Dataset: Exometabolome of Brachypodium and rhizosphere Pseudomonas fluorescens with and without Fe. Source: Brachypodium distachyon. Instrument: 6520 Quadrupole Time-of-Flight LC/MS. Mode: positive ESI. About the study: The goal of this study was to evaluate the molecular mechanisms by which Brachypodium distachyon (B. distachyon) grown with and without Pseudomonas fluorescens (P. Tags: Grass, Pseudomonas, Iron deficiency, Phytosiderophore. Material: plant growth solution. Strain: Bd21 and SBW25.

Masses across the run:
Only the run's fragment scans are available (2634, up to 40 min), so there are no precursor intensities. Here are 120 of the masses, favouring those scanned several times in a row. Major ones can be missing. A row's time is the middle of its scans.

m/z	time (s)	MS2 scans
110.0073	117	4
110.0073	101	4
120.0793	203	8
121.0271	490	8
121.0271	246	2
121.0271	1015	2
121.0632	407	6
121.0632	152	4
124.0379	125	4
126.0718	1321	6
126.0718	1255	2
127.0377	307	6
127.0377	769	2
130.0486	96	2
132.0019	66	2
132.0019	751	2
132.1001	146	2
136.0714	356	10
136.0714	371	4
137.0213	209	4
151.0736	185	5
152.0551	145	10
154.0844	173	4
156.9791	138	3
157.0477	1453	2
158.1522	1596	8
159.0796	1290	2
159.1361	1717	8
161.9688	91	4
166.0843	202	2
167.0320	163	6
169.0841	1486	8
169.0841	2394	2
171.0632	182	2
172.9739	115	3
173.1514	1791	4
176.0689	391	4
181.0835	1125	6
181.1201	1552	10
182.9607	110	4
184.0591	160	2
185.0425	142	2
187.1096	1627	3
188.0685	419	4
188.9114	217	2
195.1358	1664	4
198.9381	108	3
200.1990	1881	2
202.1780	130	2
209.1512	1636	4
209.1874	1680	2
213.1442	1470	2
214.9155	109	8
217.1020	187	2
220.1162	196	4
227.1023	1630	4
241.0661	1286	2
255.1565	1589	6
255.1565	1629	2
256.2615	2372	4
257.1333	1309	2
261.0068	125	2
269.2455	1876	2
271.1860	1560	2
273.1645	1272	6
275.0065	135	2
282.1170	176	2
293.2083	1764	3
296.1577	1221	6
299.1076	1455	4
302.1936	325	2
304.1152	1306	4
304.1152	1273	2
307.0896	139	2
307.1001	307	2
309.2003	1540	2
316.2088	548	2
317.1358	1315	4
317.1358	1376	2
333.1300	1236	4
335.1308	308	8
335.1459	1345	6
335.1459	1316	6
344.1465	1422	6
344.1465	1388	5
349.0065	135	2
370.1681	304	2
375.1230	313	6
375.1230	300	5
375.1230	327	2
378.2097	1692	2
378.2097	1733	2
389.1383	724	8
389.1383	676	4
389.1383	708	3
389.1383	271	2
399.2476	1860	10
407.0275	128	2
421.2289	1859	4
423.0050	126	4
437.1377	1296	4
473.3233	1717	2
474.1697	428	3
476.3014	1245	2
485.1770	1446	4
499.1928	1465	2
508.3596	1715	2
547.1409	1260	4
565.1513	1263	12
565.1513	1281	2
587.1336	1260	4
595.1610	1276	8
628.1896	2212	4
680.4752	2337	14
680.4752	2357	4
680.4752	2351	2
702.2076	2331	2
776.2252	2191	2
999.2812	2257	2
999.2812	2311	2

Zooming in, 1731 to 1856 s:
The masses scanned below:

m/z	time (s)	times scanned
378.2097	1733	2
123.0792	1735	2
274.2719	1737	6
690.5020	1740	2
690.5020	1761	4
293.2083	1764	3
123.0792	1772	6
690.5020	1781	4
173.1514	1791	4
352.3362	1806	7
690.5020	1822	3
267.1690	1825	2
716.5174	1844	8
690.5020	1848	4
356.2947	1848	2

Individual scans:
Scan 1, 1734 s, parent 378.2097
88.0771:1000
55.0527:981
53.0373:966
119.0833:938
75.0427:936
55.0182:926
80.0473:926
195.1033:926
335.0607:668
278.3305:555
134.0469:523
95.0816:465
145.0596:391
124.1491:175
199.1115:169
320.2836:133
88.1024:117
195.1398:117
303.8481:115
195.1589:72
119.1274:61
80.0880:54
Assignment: Tentative composition C17H32NO8+. A better scan would help confirm this.

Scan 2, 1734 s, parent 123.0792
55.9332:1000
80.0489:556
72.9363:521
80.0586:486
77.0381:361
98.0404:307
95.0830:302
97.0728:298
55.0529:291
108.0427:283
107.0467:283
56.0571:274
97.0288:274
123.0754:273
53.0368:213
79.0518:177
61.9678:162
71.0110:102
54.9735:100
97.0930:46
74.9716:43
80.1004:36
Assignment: C8H11O+; most likely C8H10O as [M+H]+. No structure assigned. Some main peaks are unassigned, so the spectrum may be mixed.

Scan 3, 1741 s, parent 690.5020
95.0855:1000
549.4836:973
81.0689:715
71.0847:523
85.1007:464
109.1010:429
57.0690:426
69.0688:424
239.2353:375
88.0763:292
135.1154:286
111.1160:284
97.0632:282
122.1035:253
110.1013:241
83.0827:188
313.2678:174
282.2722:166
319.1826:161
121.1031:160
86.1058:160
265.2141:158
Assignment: phosphatidylethanolamine; PE 32:1; C37H72NO8P; [M+H]+.
Peaks: 549.4836 = C35H65O4+ (loss of C2H8NO4P); 265.2141 = C17H29O2+; 239.2353 = C16H31O+; 135.1154 = C10H15+; 111.1160 = C8H15+; 109.1010 = C8H13+; 97.0632 = C6H9O+; 95.0855 = C7H11+; 85.1007 = C6H13+; 81.0689 = C6H9+; 71.0847 = C5H11+; 69.0688 = C5H9+; 57.0690 = C4H9+

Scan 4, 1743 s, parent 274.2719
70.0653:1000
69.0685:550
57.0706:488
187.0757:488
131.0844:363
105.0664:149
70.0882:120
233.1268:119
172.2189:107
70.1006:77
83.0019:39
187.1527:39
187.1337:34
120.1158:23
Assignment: The ion is C16H36NO2+.

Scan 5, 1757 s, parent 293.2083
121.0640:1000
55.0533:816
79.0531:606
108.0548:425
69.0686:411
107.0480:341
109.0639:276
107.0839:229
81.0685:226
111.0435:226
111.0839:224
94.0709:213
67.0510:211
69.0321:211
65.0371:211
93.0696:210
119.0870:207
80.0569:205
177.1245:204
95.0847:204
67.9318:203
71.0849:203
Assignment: C18H29O3+; most likely C18H28O3 as [M+H]+. No structure assigned.
Peaks: 121.0640 = C8H9O+ (loss of C10H20O2); 111.0435 = C6H7O2+ (loss of C12H22O); 109.0639 = C7H9O+ (loss of C11H20O2); 107.0839 = C8H11+ (loss of C10H18O3); 107.0480 = C7H7O+ (loss of C11H22O2); 95.0847 = C7H11+ (loss of C11H18O3); 93.0696 = C7H9+; 81.0685 = C6H9+; 79.0531 = C6H7+; 71.0849 = C5H11+; 69.0686 = C5H9+; 69.0321 = C4H5O+; 65.0371 = C5H5+; 55.0533 = C4H7+

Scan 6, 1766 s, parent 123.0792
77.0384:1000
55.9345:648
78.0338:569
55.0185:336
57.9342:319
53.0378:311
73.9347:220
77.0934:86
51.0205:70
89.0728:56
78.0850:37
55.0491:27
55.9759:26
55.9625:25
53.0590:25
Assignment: C8H11O+; most likely C8H10O as [M+H]+. No structure assigned. Some main peaks are unassigned, so the spectrum may be mixed.

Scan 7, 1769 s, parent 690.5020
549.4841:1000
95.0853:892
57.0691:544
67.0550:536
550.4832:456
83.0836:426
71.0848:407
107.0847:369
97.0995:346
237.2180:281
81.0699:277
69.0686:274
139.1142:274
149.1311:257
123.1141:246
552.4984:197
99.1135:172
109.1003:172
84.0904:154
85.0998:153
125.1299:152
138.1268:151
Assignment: Lipid: PE 32:1 (C37H72NO8P, [M+H]+). Only the total of carbons and double bonds is known.
Peaks: 549.4841 = C35H65O4+ (loss of C2H8NO4P); 237.2180 = C16H29O+; 149.1311 = C11H17+; 138.1268 = C9H16N+; 109.1003 = C8H13+; 107.0847 = C8H11+; 97.0995 = C7H13+; 95.0853 = C7H11+; 85.0998 = C6H13+; 81.0699 = C6H9+; 71.0848 = C5H11+; 69.0686 = C5H9+; 57.0691 = C4H9+

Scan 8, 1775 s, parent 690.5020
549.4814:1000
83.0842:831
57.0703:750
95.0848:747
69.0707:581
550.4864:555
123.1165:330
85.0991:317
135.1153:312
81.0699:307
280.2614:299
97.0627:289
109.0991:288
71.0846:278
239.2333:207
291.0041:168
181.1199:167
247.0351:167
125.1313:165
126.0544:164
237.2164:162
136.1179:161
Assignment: phosphatidylethanolamine; PE 32:1; C37H72NO8P; [M+H]+.
Peaks: 549.4814 = C35H65O4+ (loss of C2H8NO4P); 280.2614 = C18H34NO+; 247.0351 = C9H12O6P+; 239.2333 = C16H31O+; 181.1199 = C11H17O2+; 135.1153 = C10H15+; 126.0544 = C6H8NO2+; 125.1313 = C9H17+; 123.1165 = C9H15+; 95.0848 = C7H11+; 83.0842 = C6H11+; 81.0699 = C6H9+; 71.0846 = C5H11+; 57.0703 = C4H9+

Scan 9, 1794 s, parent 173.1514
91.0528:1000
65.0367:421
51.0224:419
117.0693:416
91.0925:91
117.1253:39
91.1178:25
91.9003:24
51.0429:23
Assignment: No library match. No confident formula.

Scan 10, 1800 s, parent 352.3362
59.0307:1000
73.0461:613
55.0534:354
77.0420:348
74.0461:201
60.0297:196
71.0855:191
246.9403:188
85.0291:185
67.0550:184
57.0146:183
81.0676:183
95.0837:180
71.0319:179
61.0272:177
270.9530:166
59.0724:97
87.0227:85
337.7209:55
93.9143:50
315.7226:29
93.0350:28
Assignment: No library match. No confident formula. Small ions: 71.0855 C5H11+, 61.0272 C2H5O2+, 55.0534 C4H7+.

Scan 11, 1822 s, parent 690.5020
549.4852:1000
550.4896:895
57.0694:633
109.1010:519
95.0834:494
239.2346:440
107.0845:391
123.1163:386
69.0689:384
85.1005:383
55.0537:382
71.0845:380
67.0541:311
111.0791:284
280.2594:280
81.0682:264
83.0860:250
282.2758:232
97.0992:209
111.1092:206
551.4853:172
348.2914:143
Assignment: [M+H]+ of PE 32:1, C37H72NO8P (rule-based lipid annotation).
Peaks: 550.4896 = C31H69NO4P+ (loss of C6H4O4); 549.4852 = C35H65O4+ (loss of C2H8NO4P); 282.2758 = C18H36NO+; 280.2594 = C18H34NO+; 239.2346 = C16H31O+; 123.1163 = C9H15+; 111.0791 = C7H11O+; 109.1010 = C8H13+; 107.0845 = C8H11+; 85.1005 = C6H13+; 81.0682 = C6H9+; 71.0845 = C5H11+; 69.0689 = C5H9+; 67.0541 = C5H7+; 57.0694 = C4H9+; 55.0537 = C4H7+

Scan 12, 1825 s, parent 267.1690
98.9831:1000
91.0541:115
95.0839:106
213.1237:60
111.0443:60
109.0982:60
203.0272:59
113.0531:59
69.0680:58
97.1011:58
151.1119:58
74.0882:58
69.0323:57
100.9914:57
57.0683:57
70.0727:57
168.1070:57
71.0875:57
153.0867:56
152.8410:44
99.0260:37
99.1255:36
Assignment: C12H28O4P+; most likely C12H27O4P as [M+H]+. No structure assigned.
Possible structures for C12H27O4P [M+H]+ (probability): Tributyl phosphate, CCCCOP(=O)(OCCCC)OCCCC 0.09; butyl octyl hydrogen phosphate, CCCCCCCCOP(=O)(O)OCCCC 0.03; something else 0.88
Peaks: 213.1237 = C8H22O4P+ (loss of C4H6); 98.9831 = H4O4P+ (loss of C12H24); 97.1011 = C7H13+; 95.0839 = C7H11+; 91.0541 = C7H7+; 69.0323 = C4H5O+

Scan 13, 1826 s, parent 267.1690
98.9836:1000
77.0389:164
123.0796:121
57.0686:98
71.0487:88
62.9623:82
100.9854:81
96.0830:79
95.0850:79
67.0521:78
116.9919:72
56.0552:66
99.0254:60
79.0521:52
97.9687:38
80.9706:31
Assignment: C12H28O4P+; most likely C12H27O4P as [M+H]+. No structure assigned.
Possible structures for C12H27O4P [M+H]+ (probability): Triisobutyl phosphate, CC(C)COP(=O)(OCC(C)C)OCC(C)C 0.11; Tributyl phosphate, CCCCOP(=O)(OCCCC)OCCCC 0.07; butyl 6-methylheptyl hydrogen phosphate, CCCCOP(=O)(O)OCCCCCC(C)C 0.04; butyl octyl hydrogen phosphate, CCCCCCCCOP(=O)(O)OCCCC 0.04; something else 0.74
Peaks: 123.0796 = C8H11O+; 98.9836 = H4O4P+ (loss of C12H24); 95.0850 = C7H11+; 77.0389 = C6H5+; 71.0487 = C4H7O+; 57.0686 = C4H9+

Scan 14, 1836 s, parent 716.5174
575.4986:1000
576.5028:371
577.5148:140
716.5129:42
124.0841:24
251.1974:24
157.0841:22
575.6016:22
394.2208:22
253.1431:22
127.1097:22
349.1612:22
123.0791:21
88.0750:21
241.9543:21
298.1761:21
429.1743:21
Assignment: [M+H]+ of PE 34:2, C39H74NO8P (rule-based lipid annotation). Sum composition; the individual chains are not resolved.
Peaks: 716.5129 = C39H75NO8P+ precursor; 577.5148 = C37H69O4+ (loss of C2H6NO4P); 575.4986 = C37H67O4+ (loss of C2H8NO4P)

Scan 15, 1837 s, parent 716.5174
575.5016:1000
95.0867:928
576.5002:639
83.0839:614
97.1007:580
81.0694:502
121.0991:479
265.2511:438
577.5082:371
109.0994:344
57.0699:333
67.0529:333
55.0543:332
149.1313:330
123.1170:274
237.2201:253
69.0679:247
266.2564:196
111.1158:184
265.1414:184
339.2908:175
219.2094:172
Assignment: PE 34:2, C39H74NO8P, [M+H]+; phosphatidylethanolamine by its class-specific fragments.
Peaks: 575.5016 = C37H67O4+ (loss of C2H8NO4P); 339.2908 = C24H37N+•; 265.2511 = C18H33O+; 265.1414 = C15H21O4+; 237.2201 = C16H29O+; 219.2094 = C16H27+; 149.1313 = C11H17+; 121.0991 = C9H13+; 111.1158 = C8H15+; 109.0994 = C8H13+; 97.1007 = C7H13+; 83.0839 = C6H11+; 81.0694 = C6H9+; 67.0529 = C5H7+; 57.0699 = C4H9+; 55.0543 = C4H7+

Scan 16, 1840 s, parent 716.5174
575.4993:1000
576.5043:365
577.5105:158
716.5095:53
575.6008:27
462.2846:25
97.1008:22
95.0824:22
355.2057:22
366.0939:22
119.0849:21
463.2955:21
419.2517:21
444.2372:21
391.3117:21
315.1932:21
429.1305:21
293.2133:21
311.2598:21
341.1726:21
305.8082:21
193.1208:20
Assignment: PE 34:2, C39H74NO8P, [M+H]+; phosphatidylethanolamine by its class-specific fragments. Only the total of carbons and double bonds is known.
Peaks: 716.5095 = C39H75NO8P+ precursor; 575.4993 = C37H67O4+ (loss of C2H8NO4P)

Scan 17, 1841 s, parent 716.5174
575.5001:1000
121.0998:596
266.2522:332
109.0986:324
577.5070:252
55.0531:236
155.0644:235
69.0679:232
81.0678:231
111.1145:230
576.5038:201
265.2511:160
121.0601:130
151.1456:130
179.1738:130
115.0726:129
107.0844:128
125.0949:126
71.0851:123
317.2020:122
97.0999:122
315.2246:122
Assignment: Fragments are those of a phosphatidylethanolamine. Mass fits PE 34:2, C39H74NO8P, as [M+H]+. Only the total of carbons and double bonds is known.
Peaks: 575.5001 = C37H67O4+ (loss of C2H8NO4P); 265.2511 = C18H33O+; 125.0949 = C8H13O+; 121.0998 = C9H13+; 107.0844 = C8H11+; 97.0999 = C7H13+; 71.0851 = C5H11+; 55.0531 = C4H7+

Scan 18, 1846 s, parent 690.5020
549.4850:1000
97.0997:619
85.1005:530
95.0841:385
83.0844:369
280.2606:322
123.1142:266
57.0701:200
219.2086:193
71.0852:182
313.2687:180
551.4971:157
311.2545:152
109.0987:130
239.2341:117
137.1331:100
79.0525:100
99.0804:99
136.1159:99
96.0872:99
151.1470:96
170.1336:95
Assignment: Lipid: PE 32:1 (C37H72NO8P, [M+H]+).
Peaks: 551.4971 = C35H67O4+ (loss of C2H6NO4P); 549.4850 = C35H65O4+ (loss of C2H8NO4P); 311.2545 = C19H35O3+; 280.2606 = C18H34NO+; 239.2341 = C16H31O+; 219.2086 = C16H27+; 151.1470 = C11H19+; 99.0804 = C6H11O+; 97.0997 = C7H13+; 95.0841 = C7H11+; 85.1005 = C6H13+; 83.0844 = C6H11+; 71.0852 = C5H11+; 57.0701 = C4H9+

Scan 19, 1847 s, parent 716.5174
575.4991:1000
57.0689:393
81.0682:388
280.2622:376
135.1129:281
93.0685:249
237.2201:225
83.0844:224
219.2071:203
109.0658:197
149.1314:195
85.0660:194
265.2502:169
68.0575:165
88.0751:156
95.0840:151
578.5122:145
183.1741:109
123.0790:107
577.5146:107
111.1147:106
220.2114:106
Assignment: PE 34:2, C39H74NO8P, [M+H]+; phosphatidylethanolamine by its class-specific fragments. Only the total of carbons and double bonds is known.
Peaks: 578.5122 = C36H68NO4+ (loss of C3H7O4P); 577.5146 = C37H69O4+ (loss of C2H6NO4P); 575.4991 = C37H67O4+ (loss of C2H8NO4P); 280.2622 = C18H34NO+; 265.2502 = C18H33O+; 237.2201 = C16H29O+; 149.1314 = C11H17+; 123.0790 = C8H11O+; 95.0840 = C7H11+; 93.0685 = C7H9+; 88.0751 = C4H10NO+; 83.0844 = C6H11+; 81.0682 = C6H9+; 57.0689 = C4H9+

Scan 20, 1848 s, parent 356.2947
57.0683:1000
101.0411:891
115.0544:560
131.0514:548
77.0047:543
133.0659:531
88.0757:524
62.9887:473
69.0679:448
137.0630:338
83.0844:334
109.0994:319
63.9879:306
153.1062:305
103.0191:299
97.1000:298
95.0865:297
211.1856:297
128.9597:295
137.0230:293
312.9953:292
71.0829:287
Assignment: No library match. No confident formula. Small ions: 97.1000 C7H13+, 88.0757 C4H10NO+, 83.0844 C6H11+, 57.0683 C4H9+.

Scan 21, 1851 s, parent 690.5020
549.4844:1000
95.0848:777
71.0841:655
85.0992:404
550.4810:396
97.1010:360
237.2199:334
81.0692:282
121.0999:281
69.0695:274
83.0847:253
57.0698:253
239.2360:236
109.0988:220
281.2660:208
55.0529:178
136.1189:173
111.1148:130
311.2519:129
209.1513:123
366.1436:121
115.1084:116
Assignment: PE 32:1, C37H72NO8P, [M+H]+; phosphatidylethanolamine by its class-specific fragments.
Peaks: 550.4810 = C34H64NO4+ (loss of C3H9O4P); 549.4844 = C35H65O4+ (loss of C2H8NO4P); 239.2360 = C16H31O+; 237.2199 = C16H29O+; 209.1513 = C13H21O2+; 121.0999 = C9H13+; 97.1010 = C7H13+; 95.0848 = C7H11+; 83.0847 = C6H11+; 81.0692 = C6H9+; 71.0841 = C5H11+; 69.0695 = C5H9+; 57.0698 = C4H9+; 55.0529 = C4H7+

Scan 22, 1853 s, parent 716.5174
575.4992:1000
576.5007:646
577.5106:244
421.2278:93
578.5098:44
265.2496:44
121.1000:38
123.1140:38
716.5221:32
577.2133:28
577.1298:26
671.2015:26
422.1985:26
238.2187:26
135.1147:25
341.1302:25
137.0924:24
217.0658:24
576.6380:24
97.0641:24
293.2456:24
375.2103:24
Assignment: Lipid: PE 34:2 (C39H74NO8P, [M+H]+).
Peaks: 716.5221 = C39H75NO8P+ precursor; 578.5098 = C36H68NO4+ (loss of C3H7O4P); 577.5106 = C37H69O4+ (loss of C2H6NO4P); 575.4992 = C37H67O4+ (loss of C2H8NO4P); 265.2496 = C18H33O+

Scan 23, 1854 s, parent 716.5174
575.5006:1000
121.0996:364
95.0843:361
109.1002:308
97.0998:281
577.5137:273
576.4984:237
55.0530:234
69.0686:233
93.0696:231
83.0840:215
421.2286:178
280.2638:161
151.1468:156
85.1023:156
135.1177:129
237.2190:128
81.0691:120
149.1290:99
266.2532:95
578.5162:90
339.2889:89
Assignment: Level 3: PE 34:2 | C39H74NO8P | [M+H]+.
Peaks: 577.5137 = C37H69O4+ (loss of C2H6NO4P); 575.5006 = C37H67O4+ (loss of C2H8NO4P); 421.2286 = C20H38O7P+; 237.2190 = C16H29O+; 151.1468 = C11H19+; 121.0996 = C9H13+; 109.1002 = C8H13+; 97.0998 = C7H13+; 95.0843 = C7H11+; 93.0696 = C7H9+; 83.0840 = C6H11+; 81.0691 = C6H9+; 69.0686 = C5H9+; 55.0530 = C4H7+

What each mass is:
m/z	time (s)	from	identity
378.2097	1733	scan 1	tentatively C17H32NO8+
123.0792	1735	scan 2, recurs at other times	probably C8H10O [M+H]+ (the spectrum may be mixed) (perhaps background, or a peak's tail)
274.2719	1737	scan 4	probably C16H36NO2+
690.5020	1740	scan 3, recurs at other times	PE 32:1, C37H72NO8P [M+H]+ (perhaps background, or a peak's tail)
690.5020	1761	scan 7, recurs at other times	PE 32:1, C37H72NO8P [M+H]+ (perhaps background, or a peak's tail)
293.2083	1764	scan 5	probably C18H28O3 [M+H]+
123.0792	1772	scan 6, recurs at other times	probably C8H10O [M+H]+ (the spectrum may be mixed) (perhaps background, or a peak's tail)
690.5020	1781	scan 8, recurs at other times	PE 32:1, C37H72NO8P [M+H]+ (perhaps background, or a peak's tail)
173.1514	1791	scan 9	not assigned
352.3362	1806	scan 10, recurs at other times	not assigned (perhaps background, or a peak's tail)
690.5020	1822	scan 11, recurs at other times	PE 32:1, C37H72NO8P [M+H]+ (perhaps background, or a peak's tail)
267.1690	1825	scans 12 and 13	probably C12H27O4P [M+H]+
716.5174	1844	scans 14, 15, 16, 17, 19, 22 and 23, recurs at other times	PE 34:2, C39H74NO8P [M+H]+ (perhaps background, or a peak's tail)
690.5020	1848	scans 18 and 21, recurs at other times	PE 32:1, C37H72NO8P [M+H]+ (perhaps background, or a peak's tail)
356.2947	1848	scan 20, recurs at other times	not assigned (perhaps background, or a peak's tail)